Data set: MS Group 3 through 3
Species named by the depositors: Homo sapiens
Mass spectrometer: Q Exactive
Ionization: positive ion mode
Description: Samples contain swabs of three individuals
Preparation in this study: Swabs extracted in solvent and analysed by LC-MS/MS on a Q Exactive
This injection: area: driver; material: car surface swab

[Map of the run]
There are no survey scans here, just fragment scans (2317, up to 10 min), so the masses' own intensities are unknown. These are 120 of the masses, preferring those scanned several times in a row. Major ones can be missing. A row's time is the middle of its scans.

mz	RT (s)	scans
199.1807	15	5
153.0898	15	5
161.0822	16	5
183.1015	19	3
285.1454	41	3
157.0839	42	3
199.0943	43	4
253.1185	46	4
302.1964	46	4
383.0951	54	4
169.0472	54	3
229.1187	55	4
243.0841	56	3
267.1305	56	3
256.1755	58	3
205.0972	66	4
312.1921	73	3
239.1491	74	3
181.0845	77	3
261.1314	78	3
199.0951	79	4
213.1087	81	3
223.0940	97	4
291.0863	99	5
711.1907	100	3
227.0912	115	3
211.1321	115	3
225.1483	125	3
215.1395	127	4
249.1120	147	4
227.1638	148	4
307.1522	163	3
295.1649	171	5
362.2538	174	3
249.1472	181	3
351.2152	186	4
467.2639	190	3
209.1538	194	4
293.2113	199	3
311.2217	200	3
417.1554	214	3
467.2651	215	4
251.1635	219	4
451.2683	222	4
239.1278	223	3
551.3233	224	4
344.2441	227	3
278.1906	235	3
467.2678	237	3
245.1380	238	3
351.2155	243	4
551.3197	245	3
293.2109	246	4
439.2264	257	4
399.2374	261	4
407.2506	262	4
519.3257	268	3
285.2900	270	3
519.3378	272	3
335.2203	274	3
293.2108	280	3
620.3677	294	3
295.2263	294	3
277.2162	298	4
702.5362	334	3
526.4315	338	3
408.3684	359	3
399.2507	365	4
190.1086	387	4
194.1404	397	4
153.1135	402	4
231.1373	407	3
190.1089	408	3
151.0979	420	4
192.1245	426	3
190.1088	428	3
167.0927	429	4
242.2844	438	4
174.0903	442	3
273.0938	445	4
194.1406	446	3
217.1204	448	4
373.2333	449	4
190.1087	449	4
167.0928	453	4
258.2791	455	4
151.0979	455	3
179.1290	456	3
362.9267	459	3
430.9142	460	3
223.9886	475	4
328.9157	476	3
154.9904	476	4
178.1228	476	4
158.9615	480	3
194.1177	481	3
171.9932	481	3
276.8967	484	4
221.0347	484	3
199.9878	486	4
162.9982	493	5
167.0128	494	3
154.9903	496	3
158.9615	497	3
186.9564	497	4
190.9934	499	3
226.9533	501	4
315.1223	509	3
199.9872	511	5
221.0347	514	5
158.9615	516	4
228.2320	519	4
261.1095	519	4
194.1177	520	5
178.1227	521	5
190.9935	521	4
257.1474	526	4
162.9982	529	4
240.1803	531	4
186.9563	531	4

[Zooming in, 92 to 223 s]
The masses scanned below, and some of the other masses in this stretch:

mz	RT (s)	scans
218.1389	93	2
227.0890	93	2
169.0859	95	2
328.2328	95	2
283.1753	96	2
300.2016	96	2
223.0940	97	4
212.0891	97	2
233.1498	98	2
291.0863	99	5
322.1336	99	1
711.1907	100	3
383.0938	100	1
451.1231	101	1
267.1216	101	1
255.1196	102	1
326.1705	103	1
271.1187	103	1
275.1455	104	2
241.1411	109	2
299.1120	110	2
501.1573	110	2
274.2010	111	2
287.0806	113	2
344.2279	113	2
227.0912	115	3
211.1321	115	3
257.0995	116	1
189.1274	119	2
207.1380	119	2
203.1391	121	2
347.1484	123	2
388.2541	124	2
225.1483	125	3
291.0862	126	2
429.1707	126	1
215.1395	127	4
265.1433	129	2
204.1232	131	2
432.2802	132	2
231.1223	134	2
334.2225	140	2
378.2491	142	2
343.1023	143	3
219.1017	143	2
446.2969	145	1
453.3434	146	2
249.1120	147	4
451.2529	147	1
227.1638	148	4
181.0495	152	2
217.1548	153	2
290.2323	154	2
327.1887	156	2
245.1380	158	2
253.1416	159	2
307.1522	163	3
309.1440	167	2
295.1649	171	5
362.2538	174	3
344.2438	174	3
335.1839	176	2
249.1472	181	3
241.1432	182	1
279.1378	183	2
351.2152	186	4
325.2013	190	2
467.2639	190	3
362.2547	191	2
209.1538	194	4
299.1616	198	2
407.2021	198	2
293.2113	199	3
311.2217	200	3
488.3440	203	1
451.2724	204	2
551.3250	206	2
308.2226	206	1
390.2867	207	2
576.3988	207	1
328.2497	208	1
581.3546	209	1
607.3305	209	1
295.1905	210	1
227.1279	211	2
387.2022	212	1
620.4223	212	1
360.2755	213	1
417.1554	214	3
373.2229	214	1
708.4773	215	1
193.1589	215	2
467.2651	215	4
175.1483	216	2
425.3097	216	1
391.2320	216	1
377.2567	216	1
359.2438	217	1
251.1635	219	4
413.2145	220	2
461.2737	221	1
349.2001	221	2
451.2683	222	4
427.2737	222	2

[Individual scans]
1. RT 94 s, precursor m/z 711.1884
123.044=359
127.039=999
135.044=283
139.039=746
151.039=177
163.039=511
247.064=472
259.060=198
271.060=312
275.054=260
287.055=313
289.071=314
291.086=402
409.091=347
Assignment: C35H35O16+; most likely C35H34O16 as [M+H]+. No structure assigned.
Ranked candidates for C35H34O16 [M+H]+: Oc1cc(O)c2c(c1)OC(c1ccc(O)c(O)c1)C(OC1OCC(O)C(O)C1O)C2c1c(O)cc(O)c2c1OC(c1ccc(O)c(O)c1)C(O)C2 (in silico) (0.16); Oc1cc(O)c2c(c1)OC(c1ccc(O)c(O)c1)C(O)C2c1c(OC2OCC(O)C(O)C2O)cc(O)c2c1OC(c1ccc(O)c(O)c1)C(O)C2 (0.06); other (0.78)
Peak formulas, by exact mass: 123.044: C7H7O2+; 127.039: C6H7O3+; 135.044: C8H7O2+; 139.039: C7H7O3+; 151.039: C8H7O3+; 163.039: C9H7O3+; 259.060: C14H11O5+; 271.060: C15H11O5+; 275.054: C14H11O6+; 287.055: C15H11O6+; 289.071: C15H13O6+; 291.086: C15H15O6+; 409.091: C22H17O8+

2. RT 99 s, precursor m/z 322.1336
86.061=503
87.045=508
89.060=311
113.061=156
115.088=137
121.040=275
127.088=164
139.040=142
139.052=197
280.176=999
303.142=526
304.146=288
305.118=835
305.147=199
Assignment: Low-mass fragments fit 89.060 C4H9O2+, 87.045 C4H7O2+, 86.061 C4H8NO+. Commonly read as 89.060 (polyethylene glycol unit), though other structures fit.

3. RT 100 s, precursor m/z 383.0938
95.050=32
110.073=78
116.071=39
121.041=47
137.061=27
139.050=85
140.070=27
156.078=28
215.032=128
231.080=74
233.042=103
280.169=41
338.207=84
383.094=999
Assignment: Low-mass fragments fit 139.050 C6H7N2O2+, 116.071 C5H10NO2+, 95.050 C6H7O+.

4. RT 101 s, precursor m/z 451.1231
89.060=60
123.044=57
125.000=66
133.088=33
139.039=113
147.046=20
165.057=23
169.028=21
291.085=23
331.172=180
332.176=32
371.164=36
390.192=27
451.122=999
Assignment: Low-mass fragments fit 139.039 C7H7O3+, 123.044 C7H7O2+, 89.060 C4H9O2+. Commonly read as 89.060 (polyethylene glycol unit), though other structures fit.

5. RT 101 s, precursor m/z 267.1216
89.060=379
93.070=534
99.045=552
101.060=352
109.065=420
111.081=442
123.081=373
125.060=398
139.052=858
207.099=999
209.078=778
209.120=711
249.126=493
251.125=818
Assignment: Low-mass fragments fit 125.060 C7H9O2+, 111.081 C7H11O+, 109.065 C7H9O+, 101.060 C5H9O2+, 99.045 C5H7O2+, 93.070 C7H9+, 89.060 C4H9O2+. Commonly read as 89.060 (polyethylene glycol unit), though other structures fit.

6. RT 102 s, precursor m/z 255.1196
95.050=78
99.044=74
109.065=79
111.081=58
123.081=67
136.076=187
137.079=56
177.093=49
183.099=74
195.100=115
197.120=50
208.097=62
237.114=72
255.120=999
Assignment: Mass differences fit C2H4O2 to 195.100. Low-mass fragments fit 111.081 C7H11O+, 99.044 C5H7O2+.

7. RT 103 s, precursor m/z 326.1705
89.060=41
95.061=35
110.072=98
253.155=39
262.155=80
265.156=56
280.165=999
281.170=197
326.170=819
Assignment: C15H24N3O5+; most likely C15H23N3O5 as [M+H]+. No structure assigned. Class: Carboxylic acids and derivatives.
Ranked candidates for C15H23N3O5 [M+H]+: O=C(O)CCCCCCCC(=O)NC(Cc1cnc[nH]1)C(=O)O (in silico) (0.20); other (0.80)
Peak formulas, by exact mass: 89.060: C4H9O2+; 110.072: C5H8N3+; 262.155: C14H20N3O2+; 265.156: C14H21N2O3+; 280.165: C14H22N3O3+; 326.170: C15H24N3O5+ (precursor)

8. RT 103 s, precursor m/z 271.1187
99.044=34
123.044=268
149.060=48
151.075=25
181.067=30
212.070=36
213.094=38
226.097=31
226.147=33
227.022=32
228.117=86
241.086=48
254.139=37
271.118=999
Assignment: Mass differences fit CH3NO to 226.097. Low-mass fragments fit 123.044 C7H7O2+, 99.044 C5H7O2+.

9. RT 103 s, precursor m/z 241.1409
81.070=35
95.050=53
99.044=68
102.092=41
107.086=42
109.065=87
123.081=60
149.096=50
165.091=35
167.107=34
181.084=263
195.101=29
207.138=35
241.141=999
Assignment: Ion formula probably C11H22NaO4+.
Peak formulas, by exact mass: 81.070: C6H9+; 95.050: C6H7O+; 99.044: C5H7O2+; 107.086: C8H11+; 109.065: C7H9O+; 149.096: C10H13O+; 167.107: C10H15O2+; 181.084: C8H14NaO3+; 241.141: C11H22NaO4+ (precursor)

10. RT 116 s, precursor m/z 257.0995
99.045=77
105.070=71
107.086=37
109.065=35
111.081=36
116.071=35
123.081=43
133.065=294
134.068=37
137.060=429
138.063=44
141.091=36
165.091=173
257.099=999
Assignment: Ranked ion formulas (unconfirmed): C10H18NaO6+ 0.16. Low-mass fragments fit 141.091 C8H13O2+, 116.071 C5H10NO2+, 111.081 C7H11O+, 107.086 C8H11+, 105.070 C8H9+, 99.045 C5H7O2+.

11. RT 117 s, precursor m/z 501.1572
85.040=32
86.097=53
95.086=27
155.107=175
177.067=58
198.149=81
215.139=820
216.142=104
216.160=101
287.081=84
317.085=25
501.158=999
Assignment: The ion is C20H30NaO13+. A better scan would help confirm this.

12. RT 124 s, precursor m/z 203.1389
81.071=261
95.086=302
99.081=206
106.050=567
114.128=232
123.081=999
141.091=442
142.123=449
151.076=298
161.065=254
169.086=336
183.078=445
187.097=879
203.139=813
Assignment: The ion is C9H19N2O3+. A better scan would help confirm this.
Peak formulas, by exact mass: 81.071: C6H9+; 95.086: C7H11+; 99.081: C6H11O+; 106.050: C3H8NO3+; 114.128: C7H16N+; 141.091: C8H13O2+; 142.123: C8H16NO+; 203.139: C9H19N2O3+ (precursor)

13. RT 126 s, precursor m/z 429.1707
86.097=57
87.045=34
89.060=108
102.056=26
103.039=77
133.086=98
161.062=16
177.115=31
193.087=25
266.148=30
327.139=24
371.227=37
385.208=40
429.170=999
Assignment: Ranked ion formulas (unconfirmed): C15H29N2O12+ 0.14. Low-mass fragments fit 133.086 C6H13O3+, 103.039 C4H7O3+, 102.056 C4H8NO2+, 89.060 C4H9O2+, 87.045 C4H7O2+, 86.097 C5H12N+. Commonly read as 133.086 (polyethylene glycol unit), 89.060 (polyethylene glycol unit), 86.097 (leucine or isoleucine immonium), though other structures fit.

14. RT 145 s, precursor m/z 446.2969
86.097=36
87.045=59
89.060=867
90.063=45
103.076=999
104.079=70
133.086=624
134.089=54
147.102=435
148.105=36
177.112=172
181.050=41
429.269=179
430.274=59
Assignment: Likely nonaethylene glycol monomethyl ether, COCCOCCOCCOCCOCCOCCOCCOCCOCCO (C19H40O10, [M+NH4]+). Class: Organooxygen compounds.
Ranked candidates for C19H40O10 [M+NH4]+: nonaethylene glycol monomethyl ether, COCCOCCOCCOCCOCCOCCOCCOCCOCCO (0.72); other (0.28)
Peak formulas, by exact mass: 87.045: C4H7O2+; 89.060: C4H9O2+; 103.076: C5H11O2+ from *CCOCCOC; 133.086: C6H13O3+; 147.102: C7H15O3+ from *CCOCCOCCOC; 177.112: C8H17O4+; 181.050: C9H9O4+; 429.269: C19H41O10+

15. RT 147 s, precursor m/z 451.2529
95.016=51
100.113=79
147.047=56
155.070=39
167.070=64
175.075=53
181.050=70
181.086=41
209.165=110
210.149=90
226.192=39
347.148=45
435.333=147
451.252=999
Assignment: Elutes with scan 14, and together they fit one molecule, C19H40O10, as [M+NH4]+ there and [M+Na]+ here. Without that clue: Low-mass fragments fit 155.070 C8H11O3+, 100.113 C6H14N+.

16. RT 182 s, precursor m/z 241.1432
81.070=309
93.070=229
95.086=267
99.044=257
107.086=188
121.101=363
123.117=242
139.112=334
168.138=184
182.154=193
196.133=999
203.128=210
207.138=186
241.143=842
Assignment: Ion formula probably C13H21O4+.
Ranked candidates for C13H20O4 [M+H]+: bis(prop-2-enyl) heptanedioate, C=CCOC(=O)CCCCCC(=O)OCC=C (0.04); C#CCOC(=O)CCCCCCCCC(=O)O (in silico) (0.03); 9-acetyloxynona-2,7-dienyl acetate, CC(=O)OCC=CCCCC=CCOC(C)=O (0.03); other (0.90)
Peak formulas, by exact mass: 81.070: C6H9+; 93.070: C7H9+; 95.086: C7H11+; 99.044: C5H7O2+; 107.086: C8H11+; 121.101: C9H13+; 123.117: C9H15+; 139.112: C9H15O+; 203.128: C10H19O4+; 241.143: C13H21O4+ (precursor)

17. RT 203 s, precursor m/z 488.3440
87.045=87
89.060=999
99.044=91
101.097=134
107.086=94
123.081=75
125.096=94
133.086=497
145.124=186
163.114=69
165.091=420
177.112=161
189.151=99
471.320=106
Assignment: C22H50NO10+; most likely C22H46O10 as [M+NH4]+. No structure assigned. Class: Organooxygen compounds.
Ranked candidates for C22H46O10 [M+NH4]+: CCCCOCCOCCOCCOCCOCCOCCOCCOCCOCCO (0.38); CC(C)COCCOCCOCCOCCOCCOCCOCCOCCOCCO (0.04); CCC(C)OCCOCCOCCOCCOCCOCCOCCOCCOCCO (0.03); other (0.55)
Peak formulas, by exact mass: 87.045: C4H7O2+; 89.060: C4H9O2+; 99.044: C5H7O2+; 101.097: C6H13O+; 107.086: C8H11+; 125.096: C8H13O+; 133.086: C6H13O3+; 165.091: C10H13O2+; 177.112: C8H17O4+

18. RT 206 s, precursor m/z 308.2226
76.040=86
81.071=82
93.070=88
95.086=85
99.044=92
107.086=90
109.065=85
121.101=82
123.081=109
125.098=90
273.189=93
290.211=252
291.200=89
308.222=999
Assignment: C18H30NO3+; most likely C18H29NO3 as [M+H]+. No structure assigned.
Peak formulas, by exact mass: 76.040: C2H6NO2+; 93.070: C7H9+; 95.086: C7H11+; 99.044: C5H7O2+; 107.086: C8H11+; 109.065: C7H9O+; 121.101: C9H13+; 290.211: C18H28NO2+; 308.222: C18H30NO3+ (precursor)

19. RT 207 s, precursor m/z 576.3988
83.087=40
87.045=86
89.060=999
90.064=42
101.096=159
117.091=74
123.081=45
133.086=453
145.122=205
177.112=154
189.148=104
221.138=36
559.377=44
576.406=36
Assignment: Tentatively CCCCOCCOCCOCCOCCOCCOCCOCCOCCOCCOCCOCCO (C26H54O12, [M+NH4]+). Class: Organooxygen compounds.
Ranked candidates for C26H54O12 [M+NH4]+: CCCCOCCOCCOCCOCCOCCOCCOCCOCCOCCOCCOCCO (0.64); other (0.36)
Peak formulas, by exact mass: 87.045: C4H7O2+; 89.060: C4H9O2+; 101.096: C6H13O+; 117.091: C6H13O2+; 133.086: C6H13O3+; 145.122: C8H17O2+; 177.112: C8H17O4+; 189.148: C10H21O3+

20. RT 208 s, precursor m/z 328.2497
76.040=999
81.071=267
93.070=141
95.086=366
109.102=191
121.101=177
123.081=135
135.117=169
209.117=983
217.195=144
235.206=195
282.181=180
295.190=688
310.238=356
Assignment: Likely the lipid FA 16:1;O amide of glycine (C18H33NO4, [M+H]+).
Peak formulas, by exact mass: 76.040: C2H6NO2+; 81.071: C6H9+; 93.070: C7H9+; 95.086: C7H11+; 109.102: C8H13+; 121.101: C9H13+; 135.117: C10H15+; 217.195: C16H25+; 235.206: C16H27O+; 310.238: C18H32NO3+

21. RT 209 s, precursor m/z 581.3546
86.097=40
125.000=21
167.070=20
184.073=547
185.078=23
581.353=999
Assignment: Appears at about the same time as scan 19, and together they fit one molecule, C26H54O12, as [M+NH4]+ there and [M+Na]+ here. Without that clue: Ranked ion formulas (unconfirmed): C29H49N4O8+ 0.10. Low-mass fragments fit 86.097 C5H12N+.

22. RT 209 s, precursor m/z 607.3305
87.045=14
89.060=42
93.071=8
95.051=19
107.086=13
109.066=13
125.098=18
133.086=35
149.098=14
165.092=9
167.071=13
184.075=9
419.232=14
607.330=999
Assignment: C27H52NaO13+; most likely C27H52O13 as [M+Na]+. No structure assigned. This ion alone may not settle the call.
Peak formulas, by exact mass: 89.060: C4H9O2+; 107.086: C8H11+; 109.066: C7H9O+; 133.086: C6H13O3+; 165.092: C10H13O2+; 167.071: C9H11O3+; 607.330: C27H52NaO13+ (precursor)

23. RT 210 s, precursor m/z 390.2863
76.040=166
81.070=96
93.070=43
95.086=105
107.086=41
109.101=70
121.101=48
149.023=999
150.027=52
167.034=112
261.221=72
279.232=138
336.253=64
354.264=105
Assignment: Low-mass fragments fit 109.101 C8H13+, 95.086 C7H11+, 81.070 C6H9+, 76.040 C2H6NO2+.

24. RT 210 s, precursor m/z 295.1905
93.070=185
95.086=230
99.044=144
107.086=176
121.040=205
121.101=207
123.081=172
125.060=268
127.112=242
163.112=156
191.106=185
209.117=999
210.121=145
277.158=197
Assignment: C17H27O4+; most likely C17H26O4 as [M+H]+. No structure assigned.
Peak formulas, by exact mass: 93.070: C7H9+; 95.086: C7H11+; 99.044: C5H7O2+; 107.086: C8H11+; 121.101: C9H13+; 125.060: C7H9O2+; 127.112: C8H15O+; 163.112: C11H15O+; 191.106: C12H15O2+; 209.117: C12H17O3+

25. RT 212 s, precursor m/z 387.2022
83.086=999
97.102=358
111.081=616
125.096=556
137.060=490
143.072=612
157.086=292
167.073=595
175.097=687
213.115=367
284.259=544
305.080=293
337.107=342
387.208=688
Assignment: Ranked ion formulas (unconfirmed): C20H27N4O4+ 0.15. Low-mass fragments fit 157.086 C8H13O3+, 125.096 C8H13O+, 111.081 C7H11O+, 97.102 C7H13+, 83.086 C6H11+.

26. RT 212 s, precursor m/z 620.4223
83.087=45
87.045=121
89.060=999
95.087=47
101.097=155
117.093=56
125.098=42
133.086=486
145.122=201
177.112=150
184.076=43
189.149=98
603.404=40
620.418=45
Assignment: C28H62NO13+; most likely C28H58O13 as [M+NH4]+. No structure assigned. Class: Organooxygen compounds. A better scan would help confirm this.
Ranked candidates for C28H58O13 [M+NH4]+: CCCCOCCOCCOCCOCCOCCOCCOCCOCCOCCOCCOCCOCCO (0.43); CCC(C)OCCOCCOCCOCCOCCOCCOCCOCCOCCOCCOCCOCCO (0.04); other (0.53)
Peak formulas, by exact mass: 87.045: C4H7O2+; 89.060: C4H9O2+; 101.097: C6H13O+; 133.086: C6H13O3+; 145.122: C8H17O2+; 177.112: C8H17O4+; 184.076: C12H10NO+; 189.149: C10H21O3+; 620.418: C28H62NO13+ (precursor)

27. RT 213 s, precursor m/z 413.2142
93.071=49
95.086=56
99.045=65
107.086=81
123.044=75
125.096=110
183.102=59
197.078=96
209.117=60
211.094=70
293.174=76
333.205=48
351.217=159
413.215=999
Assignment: C19H34NaO8+; most likely C19H34O8 as [M+Na]+. No structure assigned. A better scan would help confirm this.
Peak formulas, by exact mass: 95.086: C7H11+; 99.045: C5H7O2+; 107.086: C8H11+; 123.044: C7H7O2+; 125.096: C8H13O+; 183.102: C10H15O3+; 197.078: C8H14NaO4+; 209.117: C12H17O3+; 211.094: C9H16NaO4+; 293.174: C17H25O4+; 333.205: C18H30NaO4+; 413.215: C19H34NaO8+ (precursor)

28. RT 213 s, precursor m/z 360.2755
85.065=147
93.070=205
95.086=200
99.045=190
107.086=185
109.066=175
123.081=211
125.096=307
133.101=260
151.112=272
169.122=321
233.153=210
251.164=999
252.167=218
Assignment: Ranked ion formulas (unconfirmed): C19H38NO5+ 0.14. Low-mass fragments fit 151.112 C10H15O+, 133.101 C10H13+, 125.096 C8H13O+, 107.086 C8H11+, 99.045 C5H7O2+, 95.086 C7H11+, 93.070 C7H9+, 85.065 C5H9O+.

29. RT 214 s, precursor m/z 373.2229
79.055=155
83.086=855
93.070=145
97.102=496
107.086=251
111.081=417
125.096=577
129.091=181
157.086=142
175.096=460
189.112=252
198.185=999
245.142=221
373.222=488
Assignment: Low-mass fragments fit 157.086 C8H13O3+, 129.091 C7H13O2+, 125.096 C8H13O+, 111.081 C7H11O+, 107.086 C8H11+, 97.102 C7H13+, 93.070 C7H9+, 83.086 C6H11+, 79.055 C6H7+.

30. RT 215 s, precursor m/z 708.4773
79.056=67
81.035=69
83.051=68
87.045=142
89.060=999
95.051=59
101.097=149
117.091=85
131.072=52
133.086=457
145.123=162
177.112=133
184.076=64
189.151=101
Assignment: Low-mass fragments fit 145.123 C8H17O2+, 133.086 C6H13O3+, 117.091 C6H13O2+, 101.097 C6H13O+, 89.060 C4H9O2+, 87.045 C4H7O2+. Commonly read as 133.086 (polyethylene glycol unit), 89.060 (polyethylene glycol unit), though other structures fit.

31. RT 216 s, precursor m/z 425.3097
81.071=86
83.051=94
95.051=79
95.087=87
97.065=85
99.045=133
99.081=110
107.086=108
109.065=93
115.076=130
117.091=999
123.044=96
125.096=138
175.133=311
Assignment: Likely PPG (7), CC(O)COC(C)COC(C)COC(C)COC(C)COC(C)COC(C)CO or a close isomer (C21H44O8, [M+H]+).
Ranked candidates for C21H44O8 [M+H]+: PPG (7), CC(O)COC(C)COC(C)COC(C)COC(C)COC(C)COC(C)CO (0.34); OCCCOCCCOCCCOCCCOCCCOCCCOCCCO (0.05); CC(O)COCC(C)OCC(C)OCC(C)OCC(C)OCC(C)OCC(C)O (0.04); other (0.57)
Peak formulas, by exact mass: 97.065: C6H9O+; 99.045: C5H7O2+; 99.081: C6H11O+; 107.086: C8H11+; 109.065: C7H9O+; 115.076: C6H11O2+; 117.091: C6H13O2+; 123.044: C7H7O2+; 125.096: C8H13O+; 175.133: C9H19O3+

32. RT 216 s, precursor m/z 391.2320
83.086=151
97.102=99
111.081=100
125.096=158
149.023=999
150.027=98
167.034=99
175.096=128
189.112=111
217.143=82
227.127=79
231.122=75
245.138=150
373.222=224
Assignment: Comes out with scan 27, and together they fit one molecule, C19H34O8, as [M+Na]+ there and [M+H]+ here. So this ion is probably C19H35O8+.
Peak formulas, by exact mass: 83.086: C6H11+; 97.102: C7H13+; 111.081: C7H11O+; 125.096: C8H13O+; 149.023: C8H5O3+; 167.034: C8H7O4+; 175.096: C8H15O4+; 189.112: C9H17O4+; 217.143: C11H21O4+; 227.127: C12H19O4+; 231.122: C11H19O5+; 245.138: C12H21O5+; 373.222: C19H33O7+

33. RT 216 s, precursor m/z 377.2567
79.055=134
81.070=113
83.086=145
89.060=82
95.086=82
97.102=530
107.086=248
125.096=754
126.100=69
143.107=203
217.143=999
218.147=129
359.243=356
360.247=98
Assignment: Ranked ion formulas (unconfirmed): C18H38N2O4P+ 0.09. Low-mass fragments fit 143.107 C8H15O2+, 125.096 C8H13O+, 107.086 C8H11+, 97.102 C7H13+, 95.086 C7H11+, 89.060 C4H9O2+, 83.086 C6H11+, 81.070 C6H9+, 79.055 C6H7+.

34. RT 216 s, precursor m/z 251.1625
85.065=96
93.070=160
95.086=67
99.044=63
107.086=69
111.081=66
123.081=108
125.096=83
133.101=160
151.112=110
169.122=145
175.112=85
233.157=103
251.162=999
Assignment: Low-mass fragments fit 133.101 C10H13+, 125.096 C8H13O+, 111.081 C7H11O+, 99.044 C5H7O2+, 95.086 C7H11+, 85.065 C5H9O+.

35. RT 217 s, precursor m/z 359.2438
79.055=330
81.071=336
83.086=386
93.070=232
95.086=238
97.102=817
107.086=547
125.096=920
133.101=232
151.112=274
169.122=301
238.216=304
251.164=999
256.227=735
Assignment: Ranked ion formulas (unconfirmed): C20H31N4O2+ 0.33; C19H35O6+ 0.14. Low-mass fragments fit 151.112 C10H15O+, 133.101 C10H13+, 125.096 C8H13O+, 107.086 C8H11+, 97.102 C7H13+, 95.086 C7H11+, 93.070 C7H9+, 83.086 C6H11+, 81.071 C6H9+, 79.055 C6H7+.

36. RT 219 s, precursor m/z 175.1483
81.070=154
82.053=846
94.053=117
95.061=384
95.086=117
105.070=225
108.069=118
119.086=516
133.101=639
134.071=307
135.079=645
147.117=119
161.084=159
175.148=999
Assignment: The ion is C13H19+.

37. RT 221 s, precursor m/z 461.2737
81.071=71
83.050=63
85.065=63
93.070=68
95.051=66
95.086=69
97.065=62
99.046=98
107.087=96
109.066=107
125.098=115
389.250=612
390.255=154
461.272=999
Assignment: Low-mass fragments fit 97.065 C6H9O+, 95.086 C7H11+, 93.070 C7H9+, 85.065 C5H9O+, 83.050 C5H7O+.

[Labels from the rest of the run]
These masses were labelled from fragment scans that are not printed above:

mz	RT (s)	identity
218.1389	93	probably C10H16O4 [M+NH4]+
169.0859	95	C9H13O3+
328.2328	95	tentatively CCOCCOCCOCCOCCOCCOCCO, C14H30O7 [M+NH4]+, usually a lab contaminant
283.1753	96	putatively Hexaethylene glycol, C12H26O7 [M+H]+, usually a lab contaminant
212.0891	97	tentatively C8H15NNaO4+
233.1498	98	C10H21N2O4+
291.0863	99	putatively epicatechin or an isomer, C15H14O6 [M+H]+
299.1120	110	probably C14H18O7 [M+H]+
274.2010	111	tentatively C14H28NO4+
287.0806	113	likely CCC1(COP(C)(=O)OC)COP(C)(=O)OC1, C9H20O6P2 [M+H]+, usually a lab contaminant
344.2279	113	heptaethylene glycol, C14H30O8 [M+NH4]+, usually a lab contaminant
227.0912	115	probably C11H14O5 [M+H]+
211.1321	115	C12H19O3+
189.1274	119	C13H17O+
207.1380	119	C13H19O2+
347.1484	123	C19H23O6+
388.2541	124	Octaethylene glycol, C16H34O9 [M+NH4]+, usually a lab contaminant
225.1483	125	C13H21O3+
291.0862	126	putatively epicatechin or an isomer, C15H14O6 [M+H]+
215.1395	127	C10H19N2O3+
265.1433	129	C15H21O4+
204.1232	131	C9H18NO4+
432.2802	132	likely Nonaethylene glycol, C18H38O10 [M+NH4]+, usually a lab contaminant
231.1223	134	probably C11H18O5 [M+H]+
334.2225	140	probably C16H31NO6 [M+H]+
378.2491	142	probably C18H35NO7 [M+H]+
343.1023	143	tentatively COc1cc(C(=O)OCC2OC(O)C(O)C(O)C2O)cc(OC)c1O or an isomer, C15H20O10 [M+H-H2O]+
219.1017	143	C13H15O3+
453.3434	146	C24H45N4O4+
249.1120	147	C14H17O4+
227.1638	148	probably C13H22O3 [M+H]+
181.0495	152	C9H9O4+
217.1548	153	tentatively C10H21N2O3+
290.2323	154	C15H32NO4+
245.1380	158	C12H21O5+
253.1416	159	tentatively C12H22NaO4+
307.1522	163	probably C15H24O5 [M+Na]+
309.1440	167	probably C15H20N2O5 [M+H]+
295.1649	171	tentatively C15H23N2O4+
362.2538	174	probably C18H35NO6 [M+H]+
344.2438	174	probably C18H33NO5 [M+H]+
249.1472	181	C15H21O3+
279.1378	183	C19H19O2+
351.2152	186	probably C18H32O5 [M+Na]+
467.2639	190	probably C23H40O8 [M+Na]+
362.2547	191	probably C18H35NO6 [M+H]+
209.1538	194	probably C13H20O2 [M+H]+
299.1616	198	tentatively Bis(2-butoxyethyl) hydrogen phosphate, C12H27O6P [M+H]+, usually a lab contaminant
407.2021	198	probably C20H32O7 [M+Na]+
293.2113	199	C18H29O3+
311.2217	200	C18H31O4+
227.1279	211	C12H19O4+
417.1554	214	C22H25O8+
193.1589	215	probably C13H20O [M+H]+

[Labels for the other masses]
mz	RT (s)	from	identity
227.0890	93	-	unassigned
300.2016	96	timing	probably [M+NH4]+ of the molecule that gives 283.1753 (putatively Hexaethylene glycol), usually a lab contaminant
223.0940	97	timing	probably [M+Na]+ of the molecule that gives 218.1389 (C10H16O4)
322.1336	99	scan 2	unassigned
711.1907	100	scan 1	probably C35H34O16 [M+H]+
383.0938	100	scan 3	unassigned
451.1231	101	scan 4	unassigned
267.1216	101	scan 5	unassigned
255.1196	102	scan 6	unassigned
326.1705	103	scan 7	probably C15H23N3O5 [M+H]+
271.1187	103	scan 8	unassigned
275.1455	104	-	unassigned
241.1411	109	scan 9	tentatively C11H22NaO4+
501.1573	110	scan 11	probably C20H30NaO13+
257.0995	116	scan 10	unassigned
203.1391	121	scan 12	probably C9H19N2O3+
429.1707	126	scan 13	unassigned
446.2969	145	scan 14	likely nonaethylene glycol monomethyl ether, C19H40O10 [M+NH4]+, usually a lab contaminant
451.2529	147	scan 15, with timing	probably [M+Na]+ of the molecule that gives 446.2969 (likely nonaethylene glycol monomethyl ether), usually a lab contaminant
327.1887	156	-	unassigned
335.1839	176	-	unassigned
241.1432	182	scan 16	tentatively C13H21O4+
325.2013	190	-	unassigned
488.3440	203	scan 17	probably C22H46O10 [M+NH4]+
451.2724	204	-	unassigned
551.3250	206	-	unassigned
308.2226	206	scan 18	probably C18H29NO3 [M+H]+
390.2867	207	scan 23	unassigned
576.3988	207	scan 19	tentatively CCCCOCCOCCOCCOCCOCCOCCOCCOCCOCCOCCOCCO, C26H54O12 [M+NH4]+, usually a lab contaminant
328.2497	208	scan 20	likely FA 16:1;O amide of glycine, C18H33NO4 [M+H]+
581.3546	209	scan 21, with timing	probably [M+Na]+ of the molecule that gives 576.3988 (tentatively CCCCOCCOCCOCCOCCOCCOCCOCCOCCOCCOCCOCCO), usually a lab contaminant
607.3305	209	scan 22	probably C27H52O13 [M+Na]+
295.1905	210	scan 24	probably C17H26O4 [M+H]+
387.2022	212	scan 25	unassigned
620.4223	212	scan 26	probably C28H58O13 [M+NH4]+
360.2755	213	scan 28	unassigned
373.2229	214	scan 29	unassigned
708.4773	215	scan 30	unassigned
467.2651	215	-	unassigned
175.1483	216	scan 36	probably C13H19+
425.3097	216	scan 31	likely PPG (7) or an isomer, C21H44O8 [M+H]+, usually a lab contaminant
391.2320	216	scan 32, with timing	probably [M+H]+ of the molecule that gives 413.2145 (C19H34O8)
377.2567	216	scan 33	unassigned
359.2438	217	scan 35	unassigned
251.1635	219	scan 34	unassigned
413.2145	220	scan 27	probably C19H34O8 [M+Na]+
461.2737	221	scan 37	unassigned
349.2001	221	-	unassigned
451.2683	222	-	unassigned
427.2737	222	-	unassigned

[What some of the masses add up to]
- At 93 s, 2 masses probably come from one molecule, C10H16O4: 218.1389 [M+NH4]+ and 223.0940 [M+Na]+.
- At 96 s, 2 masses probably come from one molecule, putatively Hexaethylene glycol (C12H26O7), usually a lab contaminant: 283.1753 [M+H]+ and 300.2016 [M+NH4]+.
- At 145 s, 2 masses probably come from one molecule, likely nonaethylene glycol monomethyl ether (C19H40O10), usually a lab contaminant: 446.2969 [M+NH4]+ and 451.2529 [M+Na]+.
- At 207 s, 2 masses probably come from one molecule, tentatively CCCCOCCOCCOCCOCCOCCOCCOCCOCCOCCOCCOCCO (C26H54O12), usually a lab contaminant: 576.3988 [M+NH4]+ and 581.3546 [M+Na]+.
- At 220 s, 2 masses probably come from one molecule, C19H34O8: 413.2145 [M+Na]+ and 391.2320 [M+H]+.